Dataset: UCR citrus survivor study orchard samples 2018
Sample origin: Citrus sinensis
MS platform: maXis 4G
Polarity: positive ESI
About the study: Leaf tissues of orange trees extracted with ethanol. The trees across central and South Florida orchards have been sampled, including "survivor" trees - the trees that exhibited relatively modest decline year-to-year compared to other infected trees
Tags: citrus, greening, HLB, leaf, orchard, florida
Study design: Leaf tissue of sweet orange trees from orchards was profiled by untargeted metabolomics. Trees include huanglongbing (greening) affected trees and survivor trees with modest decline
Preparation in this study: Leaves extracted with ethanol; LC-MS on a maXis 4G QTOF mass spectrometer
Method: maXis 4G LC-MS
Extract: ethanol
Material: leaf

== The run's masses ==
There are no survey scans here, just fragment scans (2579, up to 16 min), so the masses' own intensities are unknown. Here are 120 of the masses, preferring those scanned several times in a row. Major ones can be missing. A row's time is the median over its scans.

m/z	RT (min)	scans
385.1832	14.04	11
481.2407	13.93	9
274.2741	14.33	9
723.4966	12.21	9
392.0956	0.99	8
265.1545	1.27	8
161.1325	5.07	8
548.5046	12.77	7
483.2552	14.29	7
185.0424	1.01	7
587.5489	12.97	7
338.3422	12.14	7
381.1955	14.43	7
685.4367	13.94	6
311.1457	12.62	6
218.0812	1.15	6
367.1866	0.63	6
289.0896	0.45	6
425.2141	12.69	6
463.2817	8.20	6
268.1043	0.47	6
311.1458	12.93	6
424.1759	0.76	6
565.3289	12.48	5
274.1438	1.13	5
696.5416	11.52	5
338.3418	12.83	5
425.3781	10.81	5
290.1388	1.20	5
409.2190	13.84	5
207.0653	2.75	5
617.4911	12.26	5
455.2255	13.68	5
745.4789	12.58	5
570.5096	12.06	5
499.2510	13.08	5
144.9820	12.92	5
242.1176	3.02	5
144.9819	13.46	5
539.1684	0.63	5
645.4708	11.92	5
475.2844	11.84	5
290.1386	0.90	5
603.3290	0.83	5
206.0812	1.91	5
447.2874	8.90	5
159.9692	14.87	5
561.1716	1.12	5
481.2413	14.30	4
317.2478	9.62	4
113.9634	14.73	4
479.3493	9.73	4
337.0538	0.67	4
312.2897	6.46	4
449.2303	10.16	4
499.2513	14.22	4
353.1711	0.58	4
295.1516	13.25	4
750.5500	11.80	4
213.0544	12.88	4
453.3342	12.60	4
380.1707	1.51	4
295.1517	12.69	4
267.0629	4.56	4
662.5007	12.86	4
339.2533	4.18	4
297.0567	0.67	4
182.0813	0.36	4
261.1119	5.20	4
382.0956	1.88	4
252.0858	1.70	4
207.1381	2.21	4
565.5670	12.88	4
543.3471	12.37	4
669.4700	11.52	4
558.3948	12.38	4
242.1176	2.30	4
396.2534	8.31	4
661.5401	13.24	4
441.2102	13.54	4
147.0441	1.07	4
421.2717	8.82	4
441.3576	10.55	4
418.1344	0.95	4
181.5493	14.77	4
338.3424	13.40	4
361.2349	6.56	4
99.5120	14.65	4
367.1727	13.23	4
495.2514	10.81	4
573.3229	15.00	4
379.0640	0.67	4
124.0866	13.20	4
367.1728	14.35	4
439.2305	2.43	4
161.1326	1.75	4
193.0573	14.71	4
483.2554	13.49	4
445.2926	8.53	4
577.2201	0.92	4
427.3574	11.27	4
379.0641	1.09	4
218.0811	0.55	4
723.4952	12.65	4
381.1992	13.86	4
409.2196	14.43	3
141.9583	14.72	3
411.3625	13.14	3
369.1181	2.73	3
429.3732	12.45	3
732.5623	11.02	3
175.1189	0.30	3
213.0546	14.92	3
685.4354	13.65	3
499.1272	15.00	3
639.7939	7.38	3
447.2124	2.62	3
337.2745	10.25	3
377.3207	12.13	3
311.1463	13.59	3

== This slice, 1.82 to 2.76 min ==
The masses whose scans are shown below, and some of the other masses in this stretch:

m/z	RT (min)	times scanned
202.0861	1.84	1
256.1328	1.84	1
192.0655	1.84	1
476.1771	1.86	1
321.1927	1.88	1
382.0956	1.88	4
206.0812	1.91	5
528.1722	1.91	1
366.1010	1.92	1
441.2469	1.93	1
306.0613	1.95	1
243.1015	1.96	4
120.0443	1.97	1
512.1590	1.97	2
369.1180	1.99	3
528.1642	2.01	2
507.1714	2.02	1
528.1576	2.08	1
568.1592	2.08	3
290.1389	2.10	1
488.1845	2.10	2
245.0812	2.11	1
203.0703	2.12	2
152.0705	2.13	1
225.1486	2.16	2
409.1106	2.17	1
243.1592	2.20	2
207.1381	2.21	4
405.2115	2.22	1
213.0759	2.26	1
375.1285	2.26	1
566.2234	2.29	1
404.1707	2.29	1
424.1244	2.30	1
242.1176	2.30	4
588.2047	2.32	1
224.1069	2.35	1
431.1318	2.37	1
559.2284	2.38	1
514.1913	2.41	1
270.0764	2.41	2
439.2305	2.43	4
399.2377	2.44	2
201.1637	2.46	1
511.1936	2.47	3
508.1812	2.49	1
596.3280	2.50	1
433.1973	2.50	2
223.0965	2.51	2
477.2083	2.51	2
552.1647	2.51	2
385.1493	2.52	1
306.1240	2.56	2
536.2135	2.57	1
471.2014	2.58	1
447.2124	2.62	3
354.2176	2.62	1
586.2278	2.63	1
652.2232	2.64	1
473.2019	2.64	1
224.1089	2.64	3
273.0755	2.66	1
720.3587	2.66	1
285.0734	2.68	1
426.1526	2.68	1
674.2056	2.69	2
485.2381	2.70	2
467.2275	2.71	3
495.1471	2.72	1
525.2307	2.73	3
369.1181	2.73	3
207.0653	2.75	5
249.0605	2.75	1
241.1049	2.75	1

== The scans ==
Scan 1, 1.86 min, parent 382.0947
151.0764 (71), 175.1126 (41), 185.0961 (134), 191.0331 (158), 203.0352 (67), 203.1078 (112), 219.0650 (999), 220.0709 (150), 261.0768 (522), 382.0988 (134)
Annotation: Ion formula probably C17H20NO7S+. Estimated probability 0.78.
Peak assignments: 175.1126 = C12H15O+; 185.0961 = C13H13O+; 191.0331 = C10H7O4+; 219.0650 = C12H11O4+; 261.0768 = C14H13O5+; 382.0988 = C17H20NO7S+ precursor

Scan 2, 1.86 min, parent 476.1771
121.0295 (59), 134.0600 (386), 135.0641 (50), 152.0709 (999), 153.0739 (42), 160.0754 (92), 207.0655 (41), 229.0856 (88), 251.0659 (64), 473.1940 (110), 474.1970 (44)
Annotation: C20H30NO12+; most likely C20H29NO12 as [M+H]+. No structure assigned. Estimated probability 0.92.
Candidates for C20H29NO12 [M+H]+, with the chance of each: NC(=O)C(OC1OC(COC2OC(CO)C(O)C(O)C2O)C(O)C(O)C1O)c1ccccc1: 13%; CNc1ccccc1C(=O)OC1OC(COC2OC(CO)C(O)C(O)C2O)C(O)C(O)C1O (in silico): 6%; none of these: 81%
Peak assignments: 134.0600 = C8H8NO+; 152.0709 = C8H10NO2+; 160.0754 = C10H10NO+; 207.0655 = C11H11O4+; 229.0856 = C14H13O3+

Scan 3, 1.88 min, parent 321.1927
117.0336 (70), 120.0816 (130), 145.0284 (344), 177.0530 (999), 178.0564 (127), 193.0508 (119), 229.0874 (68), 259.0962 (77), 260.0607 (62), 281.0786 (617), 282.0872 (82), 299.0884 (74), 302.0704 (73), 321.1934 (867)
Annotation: C16H25N4O3+; most likely C16H24N4O3 as [M+H]+. No structure assigned. Estimated probability 0.75. Class: Cinnamic acids and derivatives.
Candidates for C16H24N4O3 [M+H]+, with the chance of each: COc1cc(C=CC(=O)NCCCCCNC(=N)N)ccc1O (in silico): 11%; none of these: 89%
Peak assignments: 117.0336 = C8H5O+; 120.0816 = C8H10N+; 145.0284 = C9H5O2+; 177.0530 = C8H7N3O2+•; 321.1934 = C16H25N4O3+ precursor

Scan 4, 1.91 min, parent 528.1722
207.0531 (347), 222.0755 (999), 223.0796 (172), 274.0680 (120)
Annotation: Ion formula probably C23H30NO13+. This scan alone may not settle the call. Estimated probability 0.81.
Peak assignments: 207.0531 = C10H9NO4+•; 222.0755 = C11H12NO4+; 274.0680 = C11H14O8+•

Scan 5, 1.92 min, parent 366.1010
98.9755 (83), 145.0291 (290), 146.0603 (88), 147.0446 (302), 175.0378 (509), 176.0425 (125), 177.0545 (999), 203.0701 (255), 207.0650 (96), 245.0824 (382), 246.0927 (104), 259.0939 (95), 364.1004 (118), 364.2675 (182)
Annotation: Ion formula probably C17H20NO6S+. This scan alone may not settle the call. Estimated probability 0.81.
Peak assignments: 98.9755 = H3O4S+; 145.0291 = C9H5O2+; 146.0603 = C9H8NO+; 147.0446 = C9H7O2+; 177.0545 = C10H9O3+; 203.0701 = C12H11O3+; 207.0650 = C11H11O4+

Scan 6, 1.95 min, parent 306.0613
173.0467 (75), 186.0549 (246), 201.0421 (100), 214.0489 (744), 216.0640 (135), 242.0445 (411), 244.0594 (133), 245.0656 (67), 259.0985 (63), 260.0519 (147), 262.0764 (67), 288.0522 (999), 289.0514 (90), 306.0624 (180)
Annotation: Ion formula C14H12NO7+; adduct and structure open. This scan alone may not settle the call. Estimated probability 0.92.
Peak assignments: 186.0549 = C11H8NO2+; 214.0489 = C12H8NO3+ (loss of C2H4O4); 242.0445 = C13H8NO4+ (loss of CH2O2 + H2O); 244.0594 = C13H10NO4+ (loss of CH2O3); 306.0624 = C14H12NO7+ precursor

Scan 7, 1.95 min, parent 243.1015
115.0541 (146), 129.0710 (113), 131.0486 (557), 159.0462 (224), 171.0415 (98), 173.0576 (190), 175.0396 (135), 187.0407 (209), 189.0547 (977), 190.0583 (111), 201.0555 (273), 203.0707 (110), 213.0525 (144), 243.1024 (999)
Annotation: Ion formula C15H15O3+; adduct and structure open. This scan alone may not settle the call. Estimated probability 0.98.
Candidates, with the chance of each: Auraptenol, C=C(C)C(O)Cc1c(OC)ccc2ccc(=O)oc12 as [M+H-H2O]+: 19%; Meranzin, COc1ccc2ccc(=O)oc2c1CC(O)C(C)(C)O as [M+H-2H2O]+: 5%; none of these: 76%
Peak assignments: 115.0541 = C9H7+; 131.0486 = C9H7O+; 175.0396 = C10H7O3+ (loss of C5H8); 189.0547 = C11H9O3+ (loss of C4H6); 201.0555 = C12H9O3+ (loss of C3H6); 203.0707 = C12H11O3+ (loss of C3H4); 243.1024 = C15H15O3+ precursor

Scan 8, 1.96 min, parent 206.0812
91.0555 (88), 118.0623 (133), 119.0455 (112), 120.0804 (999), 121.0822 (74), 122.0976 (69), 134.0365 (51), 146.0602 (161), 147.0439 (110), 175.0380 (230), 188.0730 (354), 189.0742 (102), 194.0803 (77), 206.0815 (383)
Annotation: Ion formula C11H12NO3+; adduct and structure open. This scan alone may not settle the call. Estimated probability 0.97.
Peak assignments: 120.0804 = C8H10N+ (loss of C3H2O3); 146.0602 = C9H8NO+ (loss of C2H4O2); 147.0439 = C9H7O2+ (loss of C2H5NO); 175.0380 = C10H7O3+ (loss of CH5N); 206.0815 = C11H12NO3+ precursor

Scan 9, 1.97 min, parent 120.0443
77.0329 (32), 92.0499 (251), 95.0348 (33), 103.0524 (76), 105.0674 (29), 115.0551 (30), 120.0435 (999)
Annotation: C7H6NO+; most likely C7H5NO as [M+H]+. No structure assigned. Estimated probability 0.98.
Candidates for C7H5NO [M+H]+, with the chance of each: Anthranil, c1ccc2nocc2c1: 24%; 2-Hydroxybenzonitrile, N#Cc1ccccc1O: 6%; Benzisoxazole, c1ccc2oncc2c1: 5%; none of these: 65%
Peak assignments: 92.0499 = C6H6N+ (loss of CO); 120.0435 = C7H6NO+ precursor

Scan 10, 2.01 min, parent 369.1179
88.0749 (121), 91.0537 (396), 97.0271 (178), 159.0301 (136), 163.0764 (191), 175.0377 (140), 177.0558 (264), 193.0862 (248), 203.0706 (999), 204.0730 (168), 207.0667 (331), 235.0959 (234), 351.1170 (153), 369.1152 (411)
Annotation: Ion formula C17H21O9+; adduct and structure open. This scan alone may not settle the call.

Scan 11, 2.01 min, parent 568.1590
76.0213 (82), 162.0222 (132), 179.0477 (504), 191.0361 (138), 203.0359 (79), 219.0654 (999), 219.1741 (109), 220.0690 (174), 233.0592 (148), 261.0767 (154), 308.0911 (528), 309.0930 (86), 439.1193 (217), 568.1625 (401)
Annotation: C24H30N3O11S+; most likely C24H29N3O11S as [M+H]+. No structure assigned. Estimated probability 0.82. Class: Carboxylic acids and derivatives.
Candidates for C24H29N3O11S [M+H]+, with the chance of each: COc1cc2oc(=O)ccc2cc1C(SCC(NC(=O)CCC(N)C(=O)O)C(=O)NCC(=O)O)C(O)C(C)=O: 10%; CC1(C)Oc2cc(O)c3ccc(=O)oc3c2C(SCC(NC(=O)CCC(N)C(=O)O)C(=O)NCC(=O)O)C1O (in silico): 9%; CC1(C)Oc2c(O)cc3ccc(=O)oc3c2C(SCC(NC(=O)CCC(N)C(=O)O)C(=O)NCC(=O)O)C1O (in silico): 3%; none of these: 78%
Peak assignments: 76.0213 = C2H6NS+; 162.0222 = C5H8NO3S+; 219.0654 = C12H11O4+; 219.1741 = C15H23O+; 261.0767 = C14H13O5+; 568.1625 = C24H30N3O11S+ precursor

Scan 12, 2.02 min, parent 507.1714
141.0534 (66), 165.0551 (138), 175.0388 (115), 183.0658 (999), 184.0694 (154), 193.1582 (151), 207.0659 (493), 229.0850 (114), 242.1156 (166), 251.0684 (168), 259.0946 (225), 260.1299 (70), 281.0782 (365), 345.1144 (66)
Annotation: C21H31O14+; most likely C21H30O14 as [M+H]+. No structure assigned. Estimated probability 0.96.
Peak assignments: 165.0551 = C9H9O3+; 175.0388 = C10H7O3+; 183.0658 = C9H11O4+; 193.1582 = C13H21O+; 207.0659 = C11H11O4+; 229.0850 = C14H13O3+; 242.1156 = C12H18O5+•

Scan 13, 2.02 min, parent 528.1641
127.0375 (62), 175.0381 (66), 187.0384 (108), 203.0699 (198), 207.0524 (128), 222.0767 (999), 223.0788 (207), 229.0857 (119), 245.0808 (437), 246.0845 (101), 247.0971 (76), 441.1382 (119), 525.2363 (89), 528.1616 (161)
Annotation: Tentative formulas, best first: C22H30N3O10S+, score 0.12.

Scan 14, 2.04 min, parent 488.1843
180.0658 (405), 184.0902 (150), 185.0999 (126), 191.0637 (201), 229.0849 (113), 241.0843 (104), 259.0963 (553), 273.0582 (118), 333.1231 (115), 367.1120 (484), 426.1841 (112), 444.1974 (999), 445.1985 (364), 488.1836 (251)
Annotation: Tentative formulas, best first: C24H30N3O6S+, score 0.48.

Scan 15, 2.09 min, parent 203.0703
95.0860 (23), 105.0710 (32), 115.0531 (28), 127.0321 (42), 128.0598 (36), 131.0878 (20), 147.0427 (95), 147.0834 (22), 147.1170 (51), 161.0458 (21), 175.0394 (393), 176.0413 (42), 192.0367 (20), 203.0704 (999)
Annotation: C12H11O3+; most likely C12H10O3 as [M+H]+. No structure assigned. This scan alone may not settle the call. Estimated probability 0.70.
Peak assignments: 175.0394 = C10H7O3+ (loss of C2H4); 203.0704 = C12H11O3+ precursor

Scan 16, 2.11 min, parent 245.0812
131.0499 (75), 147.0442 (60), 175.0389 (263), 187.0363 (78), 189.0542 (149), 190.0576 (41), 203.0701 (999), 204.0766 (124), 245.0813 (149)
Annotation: Ion formula C14H13O4+; adduct and structure open. Estimated probability 1.00. Class: Coumarins and derivatives.
Peak assignments: 131.0499 = C9H7O+; 147.0442 = C9H7O2+ (loss of C5H6O2); 175.0389 = C10H7O3+ (loss of C4H6O); 189.0542 = C11H9O3+ (loss of C3H4O); 203.0701 = C12H11O3+ (loss of C2H2O); 245.0813 = C14H13O4+ precursor

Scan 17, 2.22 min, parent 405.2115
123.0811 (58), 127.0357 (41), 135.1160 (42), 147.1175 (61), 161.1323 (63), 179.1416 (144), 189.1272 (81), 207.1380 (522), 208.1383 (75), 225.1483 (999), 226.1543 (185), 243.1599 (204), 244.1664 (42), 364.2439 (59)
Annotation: C19H33O9+; most likely C19H32O9 as [M+H]+. No structure assigned. Estimated probability 0.93.
Peak assignments: 123.0811 = C8H11O+; 135.1160 = C10H15+; 147.1175 = C11H15+; 161.1323 = C12H17+; 189.1272 = C13H17O+; 207.1380 = C13H19O2+; 225.1483 = C13H21O3+; 243.1599 = C13H23O4+

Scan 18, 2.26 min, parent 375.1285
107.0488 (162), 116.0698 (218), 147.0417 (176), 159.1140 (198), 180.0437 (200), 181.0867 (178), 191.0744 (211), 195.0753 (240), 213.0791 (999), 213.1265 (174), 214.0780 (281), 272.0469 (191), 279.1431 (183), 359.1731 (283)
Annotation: Ion formula probably C16H23O10+. This scan alone may not settle the call. Much of the strong signal is not assigned to this ion.

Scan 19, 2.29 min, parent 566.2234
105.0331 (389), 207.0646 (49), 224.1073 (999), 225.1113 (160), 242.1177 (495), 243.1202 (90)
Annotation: Ion formula C27H36NO12+; adduct and structure open. Estimated probability 0.92.
Peak assignments: 105.0331 = C7H5O+; 207.0646 = C11H11O4+; 224.1073 = C15H14NO+; 242.1177 = C15H16NO2+

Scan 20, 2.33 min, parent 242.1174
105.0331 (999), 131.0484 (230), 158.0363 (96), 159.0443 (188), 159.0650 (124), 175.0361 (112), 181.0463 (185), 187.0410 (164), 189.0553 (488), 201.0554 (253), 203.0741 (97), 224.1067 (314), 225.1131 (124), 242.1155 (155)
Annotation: C15H16NO2+; most likely C15H15NO2 as [M+H]+. No structure assigned. Estimated probability 0.91.
Candidates for C15H15NO2 [M+H]+, with the chance of each: Benzamide, N-[(2S)-2-hydroxy-2-phenylethyl]-, O=C(NCC(O)c1ccccc1)c1ccccc1: 48%; none of these: 52%
Peak assignments: 105.0331 = C7H5O+; 131.0484 = C9H7O+; 159.0443 = C10H7O2+ (loss of C5H9N); 224.1067 = C15H14NO+ (loss of H2O); 242.1155 = C15H16NO2+ precursor

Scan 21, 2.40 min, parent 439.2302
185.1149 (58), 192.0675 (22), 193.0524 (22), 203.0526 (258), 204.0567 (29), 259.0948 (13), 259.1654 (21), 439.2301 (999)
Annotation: Ion formula probably C21H36NaO8+. This scan alone may not settle the call. Estimated probability 0.82.
Peak assignments: 185.1149 = C8H18NaO3+; 203.0526 = C6H12NaO6+; 439.2301 = C21H36NaO8+ precursor

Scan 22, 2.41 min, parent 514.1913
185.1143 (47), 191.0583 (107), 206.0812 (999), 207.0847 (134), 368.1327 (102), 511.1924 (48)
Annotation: C23H32NO12+; most likely C23H31NO12 as [M+H]+. No structure assigned. Estimated probability 0.97.
Candidates for C23H31NO12 [M+H]+, with the chance of each: COc1cc(=O)n(C)c2c(OC3OC(COC4OC(C)C(O)C(O)C4O)C(O)C(O)C3O)cccc12 (in silico): 14%; none of these: 86%
Peak assignments: 191.0583 = C10H9NO3+•; 206.0812 = C11H12NO3+; 368.1327 = C17H22NO8+

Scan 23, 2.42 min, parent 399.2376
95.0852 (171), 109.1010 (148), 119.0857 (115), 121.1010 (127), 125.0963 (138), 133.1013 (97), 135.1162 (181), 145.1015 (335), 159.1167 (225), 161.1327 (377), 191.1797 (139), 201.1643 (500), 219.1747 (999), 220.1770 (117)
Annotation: Ion formula C21H35O7+; adduct and structure open. Estimated probability 1.00.
Peak assignments: 95.0852 = C7H11+; 109.1010 = C8H13+; 119.0857 = C9H11+; 121.1010 = C9H13+; 125.0963 = C8H13O+; 133.1013 = C10H13+; 135.1162 = C10H15+; 145.1015 = C11H13+; 159.1167 = C12H15+; 161.1327 = C12H17+; 191.1797 = C14H23+; 201.1643 = C15H21+; 219.1747 = C15H23O+

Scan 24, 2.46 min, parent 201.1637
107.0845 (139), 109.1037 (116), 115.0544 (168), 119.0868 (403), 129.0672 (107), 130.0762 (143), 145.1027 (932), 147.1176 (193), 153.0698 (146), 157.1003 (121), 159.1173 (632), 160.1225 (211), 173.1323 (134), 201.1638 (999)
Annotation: Ion formula C15H21+; adduct and structure open.

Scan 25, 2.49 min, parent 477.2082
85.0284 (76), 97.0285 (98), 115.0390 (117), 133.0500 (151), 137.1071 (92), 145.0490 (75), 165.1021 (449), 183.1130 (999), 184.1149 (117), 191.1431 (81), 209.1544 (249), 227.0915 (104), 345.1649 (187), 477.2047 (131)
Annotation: Neutral losses: C5H8O4 to 345.1649. Small ions: 137.1071 C8H13N2+, 115.0390 C5H7O3+, 97.0285 C5H5O2+, 85.0284 C4H5O2+.

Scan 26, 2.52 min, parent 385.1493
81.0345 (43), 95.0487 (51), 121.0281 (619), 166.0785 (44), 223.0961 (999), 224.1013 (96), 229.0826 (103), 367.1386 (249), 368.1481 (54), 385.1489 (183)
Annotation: Ion formula C18H25O9+; adduct and structure open. Estimated probability 0.99.
Peak assignments: 81.0345 = C5H5O+; 95.0487 = C6H7O+; 121.0281 = C7H5O2+; 223.0961 = C12H15O4+; 367.1386 = C18H23O8+ (loss of H2O); 385.1489 = C18H25O9+ precursor

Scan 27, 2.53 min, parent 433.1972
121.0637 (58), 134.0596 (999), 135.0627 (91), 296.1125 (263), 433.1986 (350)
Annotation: C22H29N2O7+; most likely C22H28N2O7 as [M+H]+. No structure assigned. Estimated probability 0.99. Class: Benzene and substituted derivatives.
Candidates for C22H28N2O7 [M+H]+, with the chance of each: CNc1ccccc1C(=O)OCC1OC(Oc2ccc(CCN)cc2)C(O)C(O)C1O (in silico): 19%; none of these: 81%
Peak assignments: 134.0596 = C8H8NO+; 296.1125 = C14H18NO6+; 433.1986 = C22H29N2O7+ precursor

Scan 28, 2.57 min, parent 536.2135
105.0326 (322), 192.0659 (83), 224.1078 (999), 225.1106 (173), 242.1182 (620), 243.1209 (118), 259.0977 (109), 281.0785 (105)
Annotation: Ion formula probably C26H34NO11+. Estimated probability 0.68.
Peak assignments: 105.0326 = C7H5O+; 192.0659 = C10H10NO3+; 224.1078 = C15H14NO+; 242.1182 = C15H16NO2+; 259.0977 = C15H15O4+

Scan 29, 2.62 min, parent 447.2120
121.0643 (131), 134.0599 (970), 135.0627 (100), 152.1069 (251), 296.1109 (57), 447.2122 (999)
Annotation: C23H31N2O7+; most likely C23H30N2O7 as [M+H]+. No structure assigned. Estimated probability 0.99. Class: Benzene and substituted derivatives.
Candidates for C23H30N2O7 [M+H]+, with the chance of each: CNCCc1ccc(OC2OC(COC(=O)c3ccccc3NC)C(O)C(O)C2O)cc1 (in silico): 18%; none of these: 82%
Peak assignments: 121.0643 = C8H9O+; 134.0599 = C8H8NO+; 152.1069 = C9H14NO+; 447.2122 = C23H31N2O7+ precursor

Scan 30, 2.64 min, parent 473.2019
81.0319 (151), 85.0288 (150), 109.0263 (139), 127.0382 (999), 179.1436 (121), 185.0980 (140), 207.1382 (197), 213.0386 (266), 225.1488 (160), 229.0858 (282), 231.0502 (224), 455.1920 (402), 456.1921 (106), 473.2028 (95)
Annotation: Ion formula C22H33O11+; adduct and structure open. Estimated probability 0.97.
Peak assignments: 85.0288 = C4H5O2+; 127.0382 = C6H7O3+; 179.1436 = C12H19O+; 207.1382 = C13H19O2+; 213.0386 = C9H9O6+; 225.1488 = C13H21O3+; 229.0858 = C14H13O3+; 231.0502 = C9H11O7+; 455.1920 = C22H31O10+ (loss of H2O); 473.2028 = C22H33O11+ precursor

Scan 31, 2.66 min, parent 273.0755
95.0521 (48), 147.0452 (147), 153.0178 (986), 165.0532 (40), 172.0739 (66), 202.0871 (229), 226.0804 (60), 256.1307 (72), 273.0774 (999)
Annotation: Ion formula C15H13O5+; adduct and structure open. Estimated probability 1.00.
Candidates for C15H12O5 [M+H]+, with the chance of each: naringenin, O=C1CC(c2ccc(O)cc2)Oc2cc(O)cc(O)c21: 25%; Naringenin chalcone, O=C(C=Cc1ccc(O)cc1)c1c(O)cc(O)cc1O: 6%; O=C(C=Cc1ccccc1O)c1c(O)cc(O)cc1O: 3%; none of these: 66%
Peak assignments: 153.0178 = C7H5O4+; 273.0774 = C15H13O5+ precursor

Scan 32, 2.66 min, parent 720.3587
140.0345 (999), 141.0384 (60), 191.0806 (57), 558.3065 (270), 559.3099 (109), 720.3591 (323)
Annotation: Neutral losses: C6H10O5 to 558.3065. Small ions: 140.0345 C6H6NO3+.

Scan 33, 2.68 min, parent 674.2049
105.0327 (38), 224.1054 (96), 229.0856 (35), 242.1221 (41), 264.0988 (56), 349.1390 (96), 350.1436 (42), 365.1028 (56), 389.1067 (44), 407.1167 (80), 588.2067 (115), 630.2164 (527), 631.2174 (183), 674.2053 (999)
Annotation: Ion formula probably C30H37NNaO15+. Another ion of the same compound would help confirm this. Estimated probability 0.52.
Peak assignments: 105.0327 = C7H5O+; 224.1054 = C13H15NNaO+; 229.0856 = C14H13O3+; 264.0988 = C15H15NNaO2+; 365.1028 = C21H17O6+; 630.2164 = C29H37NNaO13+ (loss of CO2); 674.2053 = C30H37NNaO15+ precursor

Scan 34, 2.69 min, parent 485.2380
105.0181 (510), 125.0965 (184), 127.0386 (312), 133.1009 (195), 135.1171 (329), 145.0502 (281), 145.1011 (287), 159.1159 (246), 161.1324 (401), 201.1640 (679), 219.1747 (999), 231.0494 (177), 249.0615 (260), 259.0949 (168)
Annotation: Ion formula C24H37O10+; adduct and structure open. Estimated probability 0.99. Class: Prenol lipids.
Peak assignments: 105.0181 = C3H5O4+; 125.0965 = C8H13O+; 127.0386 = C6H7O3+; 133.1009 = C10H13+; 135.1171 = C10H15+; 145.0502 = C6H9O4+; 145.1011 = C11H13+; 159.1159 = C12H15+; 161.1324 = C12H17+; 201.1640 = C15H21+; 219.1747 = C15H23O+; 231.0494 = C9H11O7+; 249.0615 = C9H13O8+

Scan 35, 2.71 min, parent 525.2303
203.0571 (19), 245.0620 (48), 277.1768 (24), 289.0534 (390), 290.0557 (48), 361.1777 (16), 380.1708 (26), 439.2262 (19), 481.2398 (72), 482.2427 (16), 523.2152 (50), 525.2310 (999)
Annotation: C24H38NaO11+; most likely C24H38O11 as [M+Na]+. No structure assigned. Estimated probability 0.96.
Peak assignments: 245.0620 = C8H14NaO7+; 277.1768 = C15H26NaO3+; 289.0534 = C9H14NaO9+; 481.2398 = C23H38NaO9+ (loss of CO2); 525.2310 = C24H38NaO11+ precursor

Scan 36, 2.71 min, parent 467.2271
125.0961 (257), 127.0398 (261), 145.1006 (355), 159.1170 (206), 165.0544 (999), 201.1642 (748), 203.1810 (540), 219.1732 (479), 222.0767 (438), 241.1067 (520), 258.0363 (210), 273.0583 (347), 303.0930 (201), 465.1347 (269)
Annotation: Ion formula probably C24H35O9+. This scan alone may not settle the call. Estimated probability 0.80.
Peak assignments: 125.0961 = C8H13O+; 127.0398 = C6H7O3+; 145.1006 = C11H13+; 159.1170 = C12H15+; 165.0544 = C9H9O3+; 201.1642 = C15H21+; 219.1732 = C15H23O+; 241.1067 = C12H17O5+; 258.0363 = C10H10O8+•

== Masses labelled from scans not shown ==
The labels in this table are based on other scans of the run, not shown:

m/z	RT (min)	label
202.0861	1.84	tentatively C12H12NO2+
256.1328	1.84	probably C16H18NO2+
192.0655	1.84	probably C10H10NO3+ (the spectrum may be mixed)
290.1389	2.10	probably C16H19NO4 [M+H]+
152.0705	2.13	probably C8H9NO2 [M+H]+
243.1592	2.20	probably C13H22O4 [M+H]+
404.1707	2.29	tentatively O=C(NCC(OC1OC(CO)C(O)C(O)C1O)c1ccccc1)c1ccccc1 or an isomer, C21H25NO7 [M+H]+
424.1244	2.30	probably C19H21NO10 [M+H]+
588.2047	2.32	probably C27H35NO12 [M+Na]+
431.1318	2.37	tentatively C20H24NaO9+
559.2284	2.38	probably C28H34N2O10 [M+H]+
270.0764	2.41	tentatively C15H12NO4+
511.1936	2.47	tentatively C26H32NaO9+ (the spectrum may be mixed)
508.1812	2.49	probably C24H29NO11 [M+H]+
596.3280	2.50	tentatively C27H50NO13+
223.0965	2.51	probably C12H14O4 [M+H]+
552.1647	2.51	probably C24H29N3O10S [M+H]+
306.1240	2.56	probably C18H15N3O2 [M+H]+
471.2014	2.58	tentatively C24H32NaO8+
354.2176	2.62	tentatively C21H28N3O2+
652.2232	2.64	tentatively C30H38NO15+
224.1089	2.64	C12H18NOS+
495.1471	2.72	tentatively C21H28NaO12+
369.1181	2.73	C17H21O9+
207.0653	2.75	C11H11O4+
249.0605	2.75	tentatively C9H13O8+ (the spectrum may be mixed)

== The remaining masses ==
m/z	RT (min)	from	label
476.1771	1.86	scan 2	probably C20H29NO12 [M+H]+
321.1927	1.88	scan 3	probably C16H24N4O3 [M+H]+
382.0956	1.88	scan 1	tentatively C17H20NO7S+
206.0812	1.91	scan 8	probably C11H12NO3+
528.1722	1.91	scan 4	tentatively C23H30NO13+
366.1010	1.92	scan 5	tentatively C17H20NO6S+
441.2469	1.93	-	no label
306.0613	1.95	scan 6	probably C14H12NO7+
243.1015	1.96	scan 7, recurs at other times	probably C15H15O3+ (perhaps background, or a peak's tail)
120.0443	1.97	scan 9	probably C7H5NO [M+H]+
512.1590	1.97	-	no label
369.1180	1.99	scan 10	probably C17H21O9+
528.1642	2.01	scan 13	no label
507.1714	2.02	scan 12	probably C21H30O14 [M+H]+
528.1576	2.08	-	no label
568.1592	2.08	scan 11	probably C24H29N3O11S [M+H]+
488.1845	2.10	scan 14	no label
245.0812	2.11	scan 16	C14H13O4+
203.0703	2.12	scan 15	probably C12H10O3 [M+H]+
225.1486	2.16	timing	probably [M+H-H2O]+ of the molecule that gives 243.1592 (C13H22O4)
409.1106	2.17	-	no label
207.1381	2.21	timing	probably [M+H-2H2O]+ of the molecule that gives 243.1592 (C13H22O4)
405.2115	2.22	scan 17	probably C19H32O9 [M+H]+
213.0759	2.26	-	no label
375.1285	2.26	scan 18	tentatively C16H23O10+ (the spectrum may be mixed)
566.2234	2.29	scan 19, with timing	probably [M+H]+ of the molecule that gives 588.2047 (C27H35NO12)
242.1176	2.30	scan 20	probably C15H15NO2 [M+H]+
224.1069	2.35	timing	probably [M+H-H2O]+ of the molecule that gives 242.1176 (C15H15NO2)
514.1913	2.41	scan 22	probably C23H31NO12 [M+H]+
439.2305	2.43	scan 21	tentatively C21H36NaO8+
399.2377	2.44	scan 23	C21H35O7+
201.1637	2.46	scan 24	probably C15H21+
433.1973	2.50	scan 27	probably C22H28N2O7 [M+H]+
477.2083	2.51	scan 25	no label
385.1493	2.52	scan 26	C18H25O9+
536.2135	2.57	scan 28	tentatively C26H34NO11+
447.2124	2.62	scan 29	probably C23H30N2O7 [M+H]+
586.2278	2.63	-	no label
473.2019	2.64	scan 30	C22H33O11+
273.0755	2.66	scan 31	C15H13O5+
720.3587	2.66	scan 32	no label
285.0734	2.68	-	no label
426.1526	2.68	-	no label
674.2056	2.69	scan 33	tentatively C30H37NNaO15+
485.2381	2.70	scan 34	C24H37O10+
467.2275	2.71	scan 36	tentatively C24H35O9+
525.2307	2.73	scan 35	probably C24H38O11 [M+Na]+
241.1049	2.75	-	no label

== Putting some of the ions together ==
- At 2.20 min, 3 masses probably come from one molecule, C13H22O4: 243.1592 [M+H]+, 225.1486 [M+H-H2O]+ and 207.1381 [M+H-2H2O]+.
- At 2.30 min, 2 masses probably come from one molecule, C15H15NO2: 242.1176 [M+H]+ and 224.1069 [M+H-H2O]+.
- At 2.32 min, 2 masses probably come from one molecule, C27H35NO12: 588.2047 [M+Na]+ and 566.2234 [M+H]+.